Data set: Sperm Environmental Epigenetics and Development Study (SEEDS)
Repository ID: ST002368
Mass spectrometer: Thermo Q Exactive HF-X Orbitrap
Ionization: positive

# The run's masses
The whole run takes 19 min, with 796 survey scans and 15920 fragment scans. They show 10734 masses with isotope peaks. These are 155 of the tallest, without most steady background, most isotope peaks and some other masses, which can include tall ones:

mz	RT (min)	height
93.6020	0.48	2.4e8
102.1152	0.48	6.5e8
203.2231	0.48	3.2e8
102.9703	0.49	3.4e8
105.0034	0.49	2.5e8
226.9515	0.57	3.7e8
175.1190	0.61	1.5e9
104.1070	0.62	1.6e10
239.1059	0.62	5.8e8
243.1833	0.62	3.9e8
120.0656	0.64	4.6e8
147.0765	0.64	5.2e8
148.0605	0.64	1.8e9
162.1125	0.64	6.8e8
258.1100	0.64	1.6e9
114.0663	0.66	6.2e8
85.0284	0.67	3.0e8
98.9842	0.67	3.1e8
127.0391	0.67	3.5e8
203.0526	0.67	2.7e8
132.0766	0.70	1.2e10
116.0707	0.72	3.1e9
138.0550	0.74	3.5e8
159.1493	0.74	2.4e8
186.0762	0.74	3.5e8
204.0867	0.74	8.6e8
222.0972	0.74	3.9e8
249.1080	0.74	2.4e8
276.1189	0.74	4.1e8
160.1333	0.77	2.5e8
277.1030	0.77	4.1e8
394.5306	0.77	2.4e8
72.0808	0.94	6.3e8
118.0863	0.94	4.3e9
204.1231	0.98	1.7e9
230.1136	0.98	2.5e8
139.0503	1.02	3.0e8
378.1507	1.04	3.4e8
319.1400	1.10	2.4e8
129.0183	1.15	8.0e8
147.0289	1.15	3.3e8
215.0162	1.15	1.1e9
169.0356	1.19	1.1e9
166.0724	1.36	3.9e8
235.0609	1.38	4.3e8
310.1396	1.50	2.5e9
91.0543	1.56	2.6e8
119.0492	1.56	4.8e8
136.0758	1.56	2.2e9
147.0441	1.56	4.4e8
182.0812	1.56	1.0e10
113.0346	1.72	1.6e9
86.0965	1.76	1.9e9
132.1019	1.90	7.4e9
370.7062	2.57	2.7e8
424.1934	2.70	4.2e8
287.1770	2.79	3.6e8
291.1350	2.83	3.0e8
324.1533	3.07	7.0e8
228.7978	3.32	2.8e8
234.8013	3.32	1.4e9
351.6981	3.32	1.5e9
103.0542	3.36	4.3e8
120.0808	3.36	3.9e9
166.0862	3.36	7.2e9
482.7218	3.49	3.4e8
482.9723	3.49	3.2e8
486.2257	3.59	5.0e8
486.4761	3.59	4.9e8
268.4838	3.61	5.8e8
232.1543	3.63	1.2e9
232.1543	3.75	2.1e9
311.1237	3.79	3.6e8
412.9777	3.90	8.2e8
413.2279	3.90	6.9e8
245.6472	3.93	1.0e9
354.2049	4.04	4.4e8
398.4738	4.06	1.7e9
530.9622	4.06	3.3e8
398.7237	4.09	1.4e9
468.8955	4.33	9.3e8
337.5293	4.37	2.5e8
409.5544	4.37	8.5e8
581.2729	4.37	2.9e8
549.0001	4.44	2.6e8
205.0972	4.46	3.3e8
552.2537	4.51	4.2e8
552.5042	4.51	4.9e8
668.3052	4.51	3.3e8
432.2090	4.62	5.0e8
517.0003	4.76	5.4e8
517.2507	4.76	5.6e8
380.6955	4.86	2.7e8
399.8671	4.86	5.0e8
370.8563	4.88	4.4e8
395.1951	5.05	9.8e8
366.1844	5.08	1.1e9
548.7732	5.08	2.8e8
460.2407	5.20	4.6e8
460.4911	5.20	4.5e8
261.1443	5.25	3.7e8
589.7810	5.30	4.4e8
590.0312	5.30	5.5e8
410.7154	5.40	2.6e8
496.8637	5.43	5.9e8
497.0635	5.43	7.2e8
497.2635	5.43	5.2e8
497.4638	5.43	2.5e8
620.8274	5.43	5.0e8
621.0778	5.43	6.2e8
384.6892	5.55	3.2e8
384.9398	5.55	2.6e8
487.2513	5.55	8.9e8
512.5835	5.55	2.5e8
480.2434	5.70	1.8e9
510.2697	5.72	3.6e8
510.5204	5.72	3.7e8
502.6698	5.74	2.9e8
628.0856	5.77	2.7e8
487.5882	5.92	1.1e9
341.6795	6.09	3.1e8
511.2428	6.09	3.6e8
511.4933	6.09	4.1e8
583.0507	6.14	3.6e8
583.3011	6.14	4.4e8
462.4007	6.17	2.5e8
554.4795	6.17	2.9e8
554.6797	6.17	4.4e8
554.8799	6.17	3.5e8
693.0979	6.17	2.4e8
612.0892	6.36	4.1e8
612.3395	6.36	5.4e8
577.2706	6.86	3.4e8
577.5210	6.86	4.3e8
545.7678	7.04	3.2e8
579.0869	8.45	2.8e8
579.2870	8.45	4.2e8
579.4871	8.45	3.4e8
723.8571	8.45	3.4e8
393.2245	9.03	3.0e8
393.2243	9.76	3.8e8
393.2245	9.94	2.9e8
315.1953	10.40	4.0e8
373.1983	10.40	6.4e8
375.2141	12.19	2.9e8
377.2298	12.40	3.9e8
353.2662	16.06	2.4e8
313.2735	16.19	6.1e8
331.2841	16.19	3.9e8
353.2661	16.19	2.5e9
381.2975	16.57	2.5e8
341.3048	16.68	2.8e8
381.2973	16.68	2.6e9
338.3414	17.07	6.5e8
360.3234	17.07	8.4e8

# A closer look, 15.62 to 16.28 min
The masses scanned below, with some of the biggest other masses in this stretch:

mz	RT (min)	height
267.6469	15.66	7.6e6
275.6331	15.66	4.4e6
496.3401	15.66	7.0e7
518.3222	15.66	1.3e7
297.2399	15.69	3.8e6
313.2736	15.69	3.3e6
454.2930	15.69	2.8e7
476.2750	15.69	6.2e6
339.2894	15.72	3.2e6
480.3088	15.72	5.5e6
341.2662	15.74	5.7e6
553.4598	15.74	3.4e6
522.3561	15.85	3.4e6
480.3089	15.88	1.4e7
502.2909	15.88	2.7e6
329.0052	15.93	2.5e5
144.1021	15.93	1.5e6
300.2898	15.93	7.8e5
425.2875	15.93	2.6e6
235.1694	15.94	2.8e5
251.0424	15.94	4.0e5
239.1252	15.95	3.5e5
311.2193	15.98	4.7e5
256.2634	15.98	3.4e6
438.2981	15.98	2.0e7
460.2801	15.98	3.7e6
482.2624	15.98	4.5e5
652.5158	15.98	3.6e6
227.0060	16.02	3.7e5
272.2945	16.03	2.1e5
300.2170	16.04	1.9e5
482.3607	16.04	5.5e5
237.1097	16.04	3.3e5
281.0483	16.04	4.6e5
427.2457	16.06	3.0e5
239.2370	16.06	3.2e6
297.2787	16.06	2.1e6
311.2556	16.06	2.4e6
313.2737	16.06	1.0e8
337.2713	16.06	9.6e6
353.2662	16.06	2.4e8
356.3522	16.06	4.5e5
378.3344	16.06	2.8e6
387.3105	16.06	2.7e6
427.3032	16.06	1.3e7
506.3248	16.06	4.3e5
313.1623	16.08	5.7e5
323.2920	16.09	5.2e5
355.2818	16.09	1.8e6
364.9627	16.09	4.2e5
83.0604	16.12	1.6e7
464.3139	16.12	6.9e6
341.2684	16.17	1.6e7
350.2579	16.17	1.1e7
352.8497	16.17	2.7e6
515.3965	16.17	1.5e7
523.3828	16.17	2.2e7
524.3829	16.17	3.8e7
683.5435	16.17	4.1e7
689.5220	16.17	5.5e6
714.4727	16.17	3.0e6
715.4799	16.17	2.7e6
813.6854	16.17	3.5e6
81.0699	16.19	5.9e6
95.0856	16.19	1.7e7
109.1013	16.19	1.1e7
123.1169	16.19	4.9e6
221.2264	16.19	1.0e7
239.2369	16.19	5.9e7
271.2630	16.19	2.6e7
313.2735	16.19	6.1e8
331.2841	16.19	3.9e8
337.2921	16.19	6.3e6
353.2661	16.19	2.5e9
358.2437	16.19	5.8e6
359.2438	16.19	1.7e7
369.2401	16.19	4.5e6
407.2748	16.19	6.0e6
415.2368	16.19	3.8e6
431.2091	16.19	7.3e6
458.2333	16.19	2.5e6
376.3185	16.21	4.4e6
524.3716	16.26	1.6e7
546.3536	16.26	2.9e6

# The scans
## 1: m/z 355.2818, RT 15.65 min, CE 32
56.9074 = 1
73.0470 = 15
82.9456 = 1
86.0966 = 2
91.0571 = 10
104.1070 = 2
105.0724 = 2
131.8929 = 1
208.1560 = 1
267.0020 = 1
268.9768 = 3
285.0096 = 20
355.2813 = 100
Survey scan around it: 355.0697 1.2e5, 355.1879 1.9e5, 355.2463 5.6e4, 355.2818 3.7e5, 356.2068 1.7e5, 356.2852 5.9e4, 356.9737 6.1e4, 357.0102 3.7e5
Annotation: Reads as siloxane background ion. (p = 0.95)

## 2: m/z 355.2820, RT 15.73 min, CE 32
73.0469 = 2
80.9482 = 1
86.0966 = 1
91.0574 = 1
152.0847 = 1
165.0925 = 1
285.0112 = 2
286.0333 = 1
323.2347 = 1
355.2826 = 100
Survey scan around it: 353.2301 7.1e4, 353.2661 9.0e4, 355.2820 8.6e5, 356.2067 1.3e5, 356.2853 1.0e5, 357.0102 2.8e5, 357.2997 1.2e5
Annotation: Reads as siloxane background ion. (p = 0.95)

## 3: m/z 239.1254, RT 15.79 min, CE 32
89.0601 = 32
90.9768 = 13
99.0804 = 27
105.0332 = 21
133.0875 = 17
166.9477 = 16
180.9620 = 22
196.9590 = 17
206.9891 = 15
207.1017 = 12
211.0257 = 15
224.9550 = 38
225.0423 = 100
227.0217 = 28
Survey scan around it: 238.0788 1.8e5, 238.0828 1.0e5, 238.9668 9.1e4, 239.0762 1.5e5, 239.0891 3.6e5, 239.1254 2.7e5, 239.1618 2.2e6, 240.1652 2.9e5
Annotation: Reads as metal adduct ion. (p = 0.92) The spectrum may be mixed.

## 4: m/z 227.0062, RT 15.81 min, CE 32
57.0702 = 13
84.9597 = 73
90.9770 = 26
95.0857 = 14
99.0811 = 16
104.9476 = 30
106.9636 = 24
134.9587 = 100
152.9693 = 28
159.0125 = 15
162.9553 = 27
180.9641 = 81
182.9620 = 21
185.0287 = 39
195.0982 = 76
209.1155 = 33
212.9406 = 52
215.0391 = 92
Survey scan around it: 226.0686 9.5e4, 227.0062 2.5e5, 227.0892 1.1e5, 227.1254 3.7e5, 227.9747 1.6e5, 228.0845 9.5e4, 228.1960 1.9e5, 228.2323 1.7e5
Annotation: Precursor loses C2H6O to 180.9641. No confident formula. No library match. The spectrum may be mixed.

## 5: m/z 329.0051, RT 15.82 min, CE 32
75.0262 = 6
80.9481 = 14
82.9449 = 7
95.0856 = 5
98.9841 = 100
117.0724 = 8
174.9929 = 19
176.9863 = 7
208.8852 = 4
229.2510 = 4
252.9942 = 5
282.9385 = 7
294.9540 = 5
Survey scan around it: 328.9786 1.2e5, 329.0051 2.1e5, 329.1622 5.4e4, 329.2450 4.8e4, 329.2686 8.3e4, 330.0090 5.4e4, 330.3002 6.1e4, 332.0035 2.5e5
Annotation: Reads as inorganic or metal-containing ion. (p = 0.80) The spectrum may be mixed.

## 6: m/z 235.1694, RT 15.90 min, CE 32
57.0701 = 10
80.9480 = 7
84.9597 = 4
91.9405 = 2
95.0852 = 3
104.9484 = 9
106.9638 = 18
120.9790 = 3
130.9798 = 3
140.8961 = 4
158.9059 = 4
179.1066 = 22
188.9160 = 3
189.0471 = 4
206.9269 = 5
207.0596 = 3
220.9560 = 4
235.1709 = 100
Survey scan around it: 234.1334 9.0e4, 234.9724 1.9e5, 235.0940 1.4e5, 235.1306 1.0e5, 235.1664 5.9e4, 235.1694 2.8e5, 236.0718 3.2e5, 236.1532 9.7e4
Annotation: Ion formula C15H23O2+; adduct and structure open. A better scan would help confirm this. The spectrum may be mixed.

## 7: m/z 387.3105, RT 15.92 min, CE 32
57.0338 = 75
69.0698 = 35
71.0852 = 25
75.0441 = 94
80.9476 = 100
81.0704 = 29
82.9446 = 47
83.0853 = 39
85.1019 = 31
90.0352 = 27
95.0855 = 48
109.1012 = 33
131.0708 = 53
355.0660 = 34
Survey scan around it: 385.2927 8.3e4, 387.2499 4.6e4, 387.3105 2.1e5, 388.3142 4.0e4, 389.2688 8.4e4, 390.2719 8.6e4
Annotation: Ion formula C22H43O5+; adduct and structure open. (p = 0.99).
Peak formulas, by exact mass:
- 57.0338 C3H5O+
- 69.0698 C5H9+
- 71.0852 C5H11+
- 75.0441 C3H7O2+
- 81.0704 C6H9+
- 83.0853 C6H11+
- 85.1019 C6H13+
- 95.0855 C7H11+
- 109.1012 C8H13+
- 131.0708 C6H11O3+

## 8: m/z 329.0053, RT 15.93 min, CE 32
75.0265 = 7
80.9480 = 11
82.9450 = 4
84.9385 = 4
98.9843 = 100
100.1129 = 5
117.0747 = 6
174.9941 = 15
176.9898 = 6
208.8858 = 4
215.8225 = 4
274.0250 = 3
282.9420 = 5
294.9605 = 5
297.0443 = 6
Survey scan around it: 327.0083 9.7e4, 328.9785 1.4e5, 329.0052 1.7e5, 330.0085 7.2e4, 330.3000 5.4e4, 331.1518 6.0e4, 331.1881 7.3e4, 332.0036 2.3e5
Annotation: Reads as inorganic or metal-containing ion. (p = 0.80)

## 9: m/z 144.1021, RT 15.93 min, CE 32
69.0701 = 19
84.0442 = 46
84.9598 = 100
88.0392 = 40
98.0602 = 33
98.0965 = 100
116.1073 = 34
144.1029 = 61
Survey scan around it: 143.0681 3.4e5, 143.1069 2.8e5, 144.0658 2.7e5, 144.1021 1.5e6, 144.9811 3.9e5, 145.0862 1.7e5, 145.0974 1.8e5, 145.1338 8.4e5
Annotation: Ion formula C7H14NO2+; adduct and structure open. (p = 1.00).
Peak formulas, by exact mass:
- 69.0701 C5H9+ (C2H5NO2 lost)
- 84.0442 C4H6NO+ (C3H8O lost)
- 88.0392 C3H6NO2+ (C4H8 lost)
- 98.0602 C5H8NO+ (C2H6O lost)
- 98.0965 C6H12N+ (CH2O2 lost)
- 116.1073 C6H14NO+ (CO lost)
- 144.1029 C7H14NO2+ precursor

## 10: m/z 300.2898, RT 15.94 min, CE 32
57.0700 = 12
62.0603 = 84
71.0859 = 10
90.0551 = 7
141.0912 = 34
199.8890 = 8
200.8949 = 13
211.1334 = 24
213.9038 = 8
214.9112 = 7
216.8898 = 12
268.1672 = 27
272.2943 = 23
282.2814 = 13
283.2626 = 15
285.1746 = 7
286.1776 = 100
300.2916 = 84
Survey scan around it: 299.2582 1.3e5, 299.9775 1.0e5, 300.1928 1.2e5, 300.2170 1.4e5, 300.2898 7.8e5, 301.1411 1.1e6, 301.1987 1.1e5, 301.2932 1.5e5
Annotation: NAE 16:0, C18H37NO2, [M+H]+; N-acylethanolamine by its class-specific fragments. Branching and the place of the chain on the backbone are not determined.
Peak formulas, by exact mass:
- 57.0700 C4H9+
- 62.0603 C2H8NO+
- 71.0859 C5H11+
- 90.0551 C3H8NO2+
- 141.0912 C8H13O2+
- 272.2943 C17H38NO+ (CO lost)
- 283.2626 C18H35O2+ (NH3 lost)
- 300.2916 C18H38NO2+ precursor

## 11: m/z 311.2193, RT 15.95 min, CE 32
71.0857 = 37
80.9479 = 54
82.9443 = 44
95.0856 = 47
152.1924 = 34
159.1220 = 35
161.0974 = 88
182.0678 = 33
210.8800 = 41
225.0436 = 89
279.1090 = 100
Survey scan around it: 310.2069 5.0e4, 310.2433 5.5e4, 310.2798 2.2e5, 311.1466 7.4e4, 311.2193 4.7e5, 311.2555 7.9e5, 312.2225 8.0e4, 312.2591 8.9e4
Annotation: Reads as siloxane background ion. A better scan would help confirm this. (p = 0.93) The spectrum may be mixed.

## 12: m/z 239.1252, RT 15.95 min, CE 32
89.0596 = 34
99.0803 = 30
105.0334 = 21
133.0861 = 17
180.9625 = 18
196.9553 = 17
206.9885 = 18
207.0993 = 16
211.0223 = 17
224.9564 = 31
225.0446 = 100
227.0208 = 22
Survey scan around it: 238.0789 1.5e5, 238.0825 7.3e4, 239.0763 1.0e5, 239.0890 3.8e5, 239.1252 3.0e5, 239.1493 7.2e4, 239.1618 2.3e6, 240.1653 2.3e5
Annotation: Reads as metal adduct ion. (p = 0.93) The spectrum may be mixed.

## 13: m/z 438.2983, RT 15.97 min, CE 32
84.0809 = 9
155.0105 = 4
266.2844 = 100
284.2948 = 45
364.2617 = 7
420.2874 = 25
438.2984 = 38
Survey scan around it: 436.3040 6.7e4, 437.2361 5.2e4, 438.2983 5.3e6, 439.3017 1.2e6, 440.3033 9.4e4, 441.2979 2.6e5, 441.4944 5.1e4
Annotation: [M+H]+ of LPE O-16:1, C21H44NO6P; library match, given at the level the spectrum supports.
Peak formulas, by exact mass:
- 84.0809 C5H10N+
- 155.0105 C3H8O5P+
- 266.2844 C18H36N+
- 284.2948 C18H38NO+
- 364.2617 C18H39NO4P+ (C3H6O2 lost)
- 420.2874 C21H43NO5P+ (H2O lost)
- 438.2984 C21H45NO6P+ precursor

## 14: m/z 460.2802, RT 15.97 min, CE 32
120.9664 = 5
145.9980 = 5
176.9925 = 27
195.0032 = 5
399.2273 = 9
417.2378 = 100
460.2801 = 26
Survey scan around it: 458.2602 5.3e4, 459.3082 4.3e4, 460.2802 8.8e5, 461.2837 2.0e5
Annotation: Appears at about the same time as scan 13, and the two masses fit one molecule, C21H44NO6P, as [M+H]+ there and [M+Na]+ here. Tentatively the lipid LPE O-16:1 (C21H44NO6P, [M+Na]+). (p = 0.54).
Peak formulas, by exact mass:
- 145.9980 C2H6NNaO3P+
- 176.9925 C3H7NaO5P+
- 195.0032 C3H9NaO6P+
- 399.2273 C19H37NaO5P+ (C2H7NO lost)
- 417.2378 C19H39NaO6P+ (C2H5N lost)
- 460.2801 C21H44NNaO6P+ precursor

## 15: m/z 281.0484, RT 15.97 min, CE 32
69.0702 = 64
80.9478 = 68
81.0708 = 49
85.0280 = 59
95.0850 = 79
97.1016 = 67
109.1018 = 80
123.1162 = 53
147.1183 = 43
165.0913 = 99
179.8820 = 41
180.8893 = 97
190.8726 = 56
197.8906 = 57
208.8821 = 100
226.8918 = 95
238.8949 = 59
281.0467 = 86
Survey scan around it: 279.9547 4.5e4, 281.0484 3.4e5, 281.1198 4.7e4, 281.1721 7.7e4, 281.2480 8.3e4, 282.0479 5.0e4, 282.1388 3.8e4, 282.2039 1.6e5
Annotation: Reads as inorganic or metal-containing ion. A better scan would help confirm this. (p = 0.78)

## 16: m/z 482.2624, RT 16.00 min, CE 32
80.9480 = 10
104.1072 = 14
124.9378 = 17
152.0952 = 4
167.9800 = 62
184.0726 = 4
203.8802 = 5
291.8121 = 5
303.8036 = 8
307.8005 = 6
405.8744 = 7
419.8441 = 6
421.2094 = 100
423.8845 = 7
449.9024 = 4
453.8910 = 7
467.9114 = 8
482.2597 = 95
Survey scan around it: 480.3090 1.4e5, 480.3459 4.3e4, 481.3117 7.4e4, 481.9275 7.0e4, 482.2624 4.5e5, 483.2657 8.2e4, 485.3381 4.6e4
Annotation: Appears at about the same time as scan 13, and the two masses fit one molecule, C21H44NO6P, as [M+H]+ there and [M+2Na-H]+ here. From this scan alone: Fragments with one fitting formula: 104.1072 C5H14NO+. Formula candidates: C25H37N3NaO5+ 0.12. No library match.

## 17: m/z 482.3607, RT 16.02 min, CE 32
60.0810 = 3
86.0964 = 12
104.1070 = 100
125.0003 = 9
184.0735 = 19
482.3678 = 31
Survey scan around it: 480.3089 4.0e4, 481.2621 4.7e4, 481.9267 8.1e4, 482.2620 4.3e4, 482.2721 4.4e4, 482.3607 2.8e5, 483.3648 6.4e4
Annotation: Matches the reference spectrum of LPC O-16:0: C24H52NO6P, ion [M+H]+.
Peak formulas, by exact mass:
- 60.0810 C3H10N+
- 86.0964 C5H12N+
- 104.1070 C5H14NO+
- 125.0003 C2H6O4P+
- 184.0735 C5H15NO4P+

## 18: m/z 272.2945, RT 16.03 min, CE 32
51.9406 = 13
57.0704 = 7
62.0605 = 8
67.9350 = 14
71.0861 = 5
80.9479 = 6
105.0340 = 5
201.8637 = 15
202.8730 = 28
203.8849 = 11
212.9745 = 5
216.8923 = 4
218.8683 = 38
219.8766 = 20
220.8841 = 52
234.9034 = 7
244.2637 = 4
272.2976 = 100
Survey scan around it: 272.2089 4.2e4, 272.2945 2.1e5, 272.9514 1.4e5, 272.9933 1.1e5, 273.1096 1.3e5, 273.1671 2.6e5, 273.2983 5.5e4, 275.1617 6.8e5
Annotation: Reads as inorganic or metal-containing ion. (p = 0.80) The spectrum may be mixed.

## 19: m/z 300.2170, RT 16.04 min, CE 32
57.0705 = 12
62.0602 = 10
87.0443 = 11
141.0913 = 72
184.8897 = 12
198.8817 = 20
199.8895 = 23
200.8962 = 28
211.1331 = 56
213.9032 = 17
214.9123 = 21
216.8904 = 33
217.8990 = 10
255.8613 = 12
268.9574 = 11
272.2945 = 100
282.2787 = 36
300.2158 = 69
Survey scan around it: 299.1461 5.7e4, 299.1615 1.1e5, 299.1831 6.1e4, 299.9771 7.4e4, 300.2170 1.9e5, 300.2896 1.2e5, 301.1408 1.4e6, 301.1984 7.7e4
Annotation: Best ion formula, uncertain: C16H30NO4+. The call may need more than this one scan. The spectrum may be mixed.

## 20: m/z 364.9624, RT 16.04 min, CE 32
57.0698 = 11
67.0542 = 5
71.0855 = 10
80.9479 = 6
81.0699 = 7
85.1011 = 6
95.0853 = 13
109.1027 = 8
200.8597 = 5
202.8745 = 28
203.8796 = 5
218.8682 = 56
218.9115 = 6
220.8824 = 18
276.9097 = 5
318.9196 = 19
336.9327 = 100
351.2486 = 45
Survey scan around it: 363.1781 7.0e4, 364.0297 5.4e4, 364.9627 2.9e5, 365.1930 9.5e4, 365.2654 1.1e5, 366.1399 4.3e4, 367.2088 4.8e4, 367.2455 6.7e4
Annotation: Reads as inorganic or metal-containing ion. A better scan would help confirm this. (p = 0.78)

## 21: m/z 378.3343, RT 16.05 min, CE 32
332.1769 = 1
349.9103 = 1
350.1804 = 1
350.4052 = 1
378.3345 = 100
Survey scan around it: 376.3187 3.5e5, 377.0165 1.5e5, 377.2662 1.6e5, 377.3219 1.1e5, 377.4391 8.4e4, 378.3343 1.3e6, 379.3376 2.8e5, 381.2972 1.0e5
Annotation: Best ion formula, uncertain: C22H45NNaO2+. This ion alone may not settle the call.

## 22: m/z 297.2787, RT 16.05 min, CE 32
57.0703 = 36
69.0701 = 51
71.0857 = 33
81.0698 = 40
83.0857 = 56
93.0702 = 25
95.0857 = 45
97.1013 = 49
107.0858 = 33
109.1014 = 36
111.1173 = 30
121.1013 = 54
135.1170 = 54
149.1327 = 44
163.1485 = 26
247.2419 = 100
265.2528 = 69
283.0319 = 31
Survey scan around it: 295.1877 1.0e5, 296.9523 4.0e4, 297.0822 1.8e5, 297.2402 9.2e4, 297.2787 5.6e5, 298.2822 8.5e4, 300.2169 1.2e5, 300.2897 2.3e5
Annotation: Ion C19H37O2+, likely [M+H]+ of C19H36O2; structure open. (p = 0.82).
Peak formulas, by exact mass:
- 57.0703 C4H9+
- 69.0701 C5H9+
- 71.0857 C5H11+
- 81.0698 C6H9+
- 83.0857 C6H11+
- 93.0702 C7H9+
- 95.0857 C7H11+
- 97.1013 C7H13+
- 107.0858 C8H11+
- 109.1014 C8H13+
- 111.1173 C8H15+
- 121.1013 C9H13+
- 135.1170 C10H15+
- 149.1327 C11H17+
- 163.1485 C12H19+
- 247.2419 C18H31+
- 265.2528 C18H33O+ (CH4O lost)

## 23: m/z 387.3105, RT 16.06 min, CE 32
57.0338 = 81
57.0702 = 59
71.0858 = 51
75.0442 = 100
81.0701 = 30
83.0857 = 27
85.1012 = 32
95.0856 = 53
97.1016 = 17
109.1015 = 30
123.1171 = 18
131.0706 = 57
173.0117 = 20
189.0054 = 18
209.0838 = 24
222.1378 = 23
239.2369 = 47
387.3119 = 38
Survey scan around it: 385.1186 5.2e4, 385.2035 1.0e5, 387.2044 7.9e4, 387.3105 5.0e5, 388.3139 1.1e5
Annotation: Best ion formula, uncertain: C22H43O5+. (p = 0.68).
Peak formulas, by exact mass:
- 57.0338 C3H5O+
- 57.0702 C4H9+
- 71.0858 C5H11+
- 75.0442 C3H7O2+
- 81.0701 C6H9+
- 83.0857 C6H11+
- 85.1012 C6H13+
- 95.0856 C7H11+
- 97.1016 C7H13+
- 109.1015 C8H13+
- 123.1171 C9H15+
- 131.0706 C6H11O3+
- 239.2369 C16H31O+
- 387.3119 C22H43O5+ precursor

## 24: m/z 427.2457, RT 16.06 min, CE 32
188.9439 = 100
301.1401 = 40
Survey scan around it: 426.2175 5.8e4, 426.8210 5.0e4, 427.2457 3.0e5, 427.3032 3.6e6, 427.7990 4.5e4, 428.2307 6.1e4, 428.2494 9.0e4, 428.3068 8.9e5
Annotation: Ion formula C24H36NaO5+; adduct and structure open. A better scan would help confirm this. The spectrum may be mixed.

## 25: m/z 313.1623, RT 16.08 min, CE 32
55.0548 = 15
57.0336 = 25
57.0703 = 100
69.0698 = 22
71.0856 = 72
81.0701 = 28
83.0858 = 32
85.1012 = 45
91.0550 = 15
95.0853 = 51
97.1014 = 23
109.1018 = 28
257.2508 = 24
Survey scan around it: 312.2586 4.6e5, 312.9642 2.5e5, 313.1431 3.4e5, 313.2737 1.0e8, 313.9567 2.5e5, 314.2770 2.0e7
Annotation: Reads as siloxane background ion. A better scan would help confirm this. (p = 0.93) The spectrum may be mixed.

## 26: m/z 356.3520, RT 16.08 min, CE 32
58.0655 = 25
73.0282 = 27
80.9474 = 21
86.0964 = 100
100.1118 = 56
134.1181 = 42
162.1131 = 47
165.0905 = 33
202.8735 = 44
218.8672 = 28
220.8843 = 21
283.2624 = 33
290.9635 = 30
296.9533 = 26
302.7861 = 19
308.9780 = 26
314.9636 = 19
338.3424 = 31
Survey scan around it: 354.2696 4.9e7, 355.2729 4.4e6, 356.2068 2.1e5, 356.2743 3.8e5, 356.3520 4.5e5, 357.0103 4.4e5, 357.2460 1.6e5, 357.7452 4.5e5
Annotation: Best ion formula, uncertain: C22H46NO2+. The spectrum may be mixed.

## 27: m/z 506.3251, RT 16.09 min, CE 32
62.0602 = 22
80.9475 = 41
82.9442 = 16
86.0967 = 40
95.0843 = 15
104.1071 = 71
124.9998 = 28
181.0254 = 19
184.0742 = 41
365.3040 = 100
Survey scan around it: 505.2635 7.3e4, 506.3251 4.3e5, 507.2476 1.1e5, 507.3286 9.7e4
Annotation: Ion formula C25H49NO7P+; adduct and structure open. (p = 1.00).
Peak formulas, by exact mass:
- 62.0602 C2H8NO+
- 86.0967 C5H12N+
- 104.1071 C5H14NO+
- 124.9998 C2H6O4P+
- 181.0254 C5H10O5P+
- 184.0742 C5H15NO4P+

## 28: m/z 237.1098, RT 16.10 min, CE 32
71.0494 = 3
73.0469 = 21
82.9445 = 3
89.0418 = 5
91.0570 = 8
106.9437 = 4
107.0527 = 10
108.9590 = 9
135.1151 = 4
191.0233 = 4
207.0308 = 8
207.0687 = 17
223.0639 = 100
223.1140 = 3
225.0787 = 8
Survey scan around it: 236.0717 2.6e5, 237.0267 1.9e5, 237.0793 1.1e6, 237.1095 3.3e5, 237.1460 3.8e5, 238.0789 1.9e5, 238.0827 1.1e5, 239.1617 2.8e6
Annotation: Reads as siloxane background ion. (p = 0.95) The spectrum may be mixed.

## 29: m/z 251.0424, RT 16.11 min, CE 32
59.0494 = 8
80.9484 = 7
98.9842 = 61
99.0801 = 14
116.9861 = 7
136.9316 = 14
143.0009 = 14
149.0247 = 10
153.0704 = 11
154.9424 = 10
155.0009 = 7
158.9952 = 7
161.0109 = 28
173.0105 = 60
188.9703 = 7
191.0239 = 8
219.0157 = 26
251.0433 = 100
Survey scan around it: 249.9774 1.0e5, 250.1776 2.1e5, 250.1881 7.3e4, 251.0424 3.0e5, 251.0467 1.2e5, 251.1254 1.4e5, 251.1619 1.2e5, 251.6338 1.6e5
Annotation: Reads as metal adduct ion. (p = 0.53) The spectrum may be mixed.

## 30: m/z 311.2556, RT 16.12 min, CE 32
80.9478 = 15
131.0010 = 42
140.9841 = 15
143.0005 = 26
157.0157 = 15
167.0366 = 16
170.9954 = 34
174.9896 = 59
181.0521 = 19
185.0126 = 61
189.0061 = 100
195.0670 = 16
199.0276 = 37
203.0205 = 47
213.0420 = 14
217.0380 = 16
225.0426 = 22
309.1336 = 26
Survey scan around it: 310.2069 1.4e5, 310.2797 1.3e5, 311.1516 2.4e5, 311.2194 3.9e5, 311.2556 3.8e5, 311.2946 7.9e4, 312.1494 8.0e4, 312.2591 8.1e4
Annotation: No confident formula. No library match. The spectrum may be mixed.

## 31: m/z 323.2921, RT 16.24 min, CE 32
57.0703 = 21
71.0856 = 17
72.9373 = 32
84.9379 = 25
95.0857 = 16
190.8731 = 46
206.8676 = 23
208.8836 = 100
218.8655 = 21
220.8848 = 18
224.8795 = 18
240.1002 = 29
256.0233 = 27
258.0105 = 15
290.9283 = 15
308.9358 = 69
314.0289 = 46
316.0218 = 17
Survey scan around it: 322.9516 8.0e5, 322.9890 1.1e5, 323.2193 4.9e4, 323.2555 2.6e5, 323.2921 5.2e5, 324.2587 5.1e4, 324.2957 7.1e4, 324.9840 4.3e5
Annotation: Fragments with one fitting formula: 95.0857 C7H11+, 71.0856 C5H11+, 57.0703 C4H9+. No confident formula. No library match. The spectrum may be mixed.

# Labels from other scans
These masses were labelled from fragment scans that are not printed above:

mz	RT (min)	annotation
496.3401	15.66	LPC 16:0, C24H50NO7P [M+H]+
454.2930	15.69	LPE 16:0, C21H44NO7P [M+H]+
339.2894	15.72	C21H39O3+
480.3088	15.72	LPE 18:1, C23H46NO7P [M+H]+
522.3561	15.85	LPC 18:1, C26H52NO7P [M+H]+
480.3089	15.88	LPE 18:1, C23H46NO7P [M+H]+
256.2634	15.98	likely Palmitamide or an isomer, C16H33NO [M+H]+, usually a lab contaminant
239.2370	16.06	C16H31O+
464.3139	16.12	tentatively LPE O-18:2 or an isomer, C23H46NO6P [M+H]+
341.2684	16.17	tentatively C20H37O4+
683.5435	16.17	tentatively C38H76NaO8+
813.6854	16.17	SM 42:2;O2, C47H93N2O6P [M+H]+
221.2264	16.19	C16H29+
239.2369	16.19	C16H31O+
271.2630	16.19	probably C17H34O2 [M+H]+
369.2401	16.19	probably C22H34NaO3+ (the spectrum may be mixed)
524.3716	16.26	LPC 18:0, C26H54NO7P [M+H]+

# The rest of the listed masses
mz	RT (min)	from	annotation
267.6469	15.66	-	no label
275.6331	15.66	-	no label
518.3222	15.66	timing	probably [M+Na]+ of the molecule that gives 496.3401 (LPC 16:0)
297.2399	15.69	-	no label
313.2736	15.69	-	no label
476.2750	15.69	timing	probably [M+Na]+ of the molecule that gives 454.2930 (LPE 16:0)
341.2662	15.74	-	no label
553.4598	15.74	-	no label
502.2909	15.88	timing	probably [M+Na]+ of the molecule that gives 480.3089 (LPE 18:1)
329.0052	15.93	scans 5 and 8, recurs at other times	probably an inorganic or metal-containing ion (perhaps background, or a peak's tail)
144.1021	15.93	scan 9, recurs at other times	C7H14NO2+ (perhaps background, or a peak's tail)
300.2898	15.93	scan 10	NAE 16:0, C18H37NO2 [M+H]+
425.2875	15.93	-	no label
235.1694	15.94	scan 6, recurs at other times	probably C15H23O2+ (the spectrum may be mixed) (perhaps background, or a peak's tail)
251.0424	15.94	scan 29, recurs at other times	probably a metal adduct ion (perhaps background, or a peak's tail)
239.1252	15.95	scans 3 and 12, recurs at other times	probably a metal adduct ion (perhaps background, or a peak's tail)
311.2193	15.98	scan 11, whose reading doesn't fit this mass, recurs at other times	no label (perhaps background, or a peak's tail)
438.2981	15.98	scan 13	putatively LPE O-16:1, C21H44NO6P [M+H]+
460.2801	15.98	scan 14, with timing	probably [M+Na]+ of the molecule that gives 438.2981 (putatively LPE O-16:1)
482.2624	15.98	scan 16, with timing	probably [M+2Na-H]+ of the molecule that gives 438.2981 (putatively LPE O-16:1)
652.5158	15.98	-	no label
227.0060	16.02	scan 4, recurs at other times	no label (perhaps background, or a peak's tail)
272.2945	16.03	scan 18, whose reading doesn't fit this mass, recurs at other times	no label (perhaps background, or a peak's tail)
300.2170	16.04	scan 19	tentatively C16H30NO4+ (the spectrum may be mixed)
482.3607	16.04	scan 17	putatively LPC O-16:0, C24H52NO6P [M+H]+
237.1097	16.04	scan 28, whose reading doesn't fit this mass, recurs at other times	no label (perhaps background, or a peak's tail)
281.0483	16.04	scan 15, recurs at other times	probably an inorganic or metal-containing ion (perhaps background, or a peak's tail)
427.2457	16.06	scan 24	probably C24H36NaO5+ (the spectrum may be mixed)
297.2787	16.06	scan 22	probably C19H36O2 [M+H]+
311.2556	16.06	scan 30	no label
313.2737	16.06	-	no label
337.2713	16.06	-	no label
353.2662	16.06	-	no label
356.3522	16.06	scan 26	tentatively C22H46NO2+ (the spectrum may be mixed)
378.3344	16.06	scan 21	tentatively C22H45NNaO2+
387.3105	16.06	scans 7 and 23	C22H43O5+
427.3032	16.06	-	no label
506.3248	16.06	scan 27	C25H49NO7P+
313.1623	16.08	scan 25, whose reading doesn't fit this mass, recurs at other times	no label (perhaps background, or a peak's tail)
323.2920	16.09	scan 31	no label
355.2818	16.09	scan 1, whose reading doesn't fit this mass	no label
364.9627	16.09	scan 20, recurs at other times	probably an inorganic or metal-containing ion (perhaps background, or a peak's tail)
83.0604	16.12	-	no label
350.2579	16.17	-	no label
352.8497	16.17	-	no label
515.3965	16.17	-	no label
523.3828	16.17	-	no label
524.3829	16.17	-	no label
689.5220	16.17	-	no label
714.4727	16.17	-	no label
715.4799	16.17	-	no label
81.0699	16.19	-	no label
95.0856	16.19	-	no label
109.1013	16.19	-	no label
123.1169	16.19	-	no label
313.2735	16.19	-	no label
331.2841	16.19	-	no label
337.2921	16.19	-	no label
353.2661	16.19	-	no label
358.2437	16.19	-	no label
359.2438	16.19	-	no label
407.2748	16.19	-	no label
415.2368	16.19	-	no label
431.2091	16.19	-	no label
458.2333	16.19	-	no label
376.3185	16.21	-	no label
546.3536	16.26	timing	probably [M+Na]+ of the molecule that gives 524.3716 (LPC 18:0)

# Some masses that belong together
- At 15.66 min, 2 masses probably come from one molecule, LPC 16:0 (C24H50NO7P): 496.3401 [M+H]+ and 518.3222 [M+Na]+.
- At 15.69 min, 2 masses probably come from one molecule, LPE 16:0 (C21H44NO7P): 454.2930 [M+H]+ and 476.2750 [M+Na]+.
- At 15.88 min, 2 masses probably come from one molecule, LPE 18:1 (C23H46NO7P): 480.3089 [M+H]+ and 502.2909 [M+Na]+.
- At 15.98 min, 3 masses probably come from one molecule, putatively LPE O-16:1 (C21H44NO6P): 438.2981 [M+H]+, 460.2801 [M+Na]+ and 482.2624 [M+2Na-H]+.
- At 16.26 min, 2 masses probably come from one molecule, LPC 18:0 (C26H54NO7P): 524.3716 [M+H]+ and 546.3536 [M+Na]+.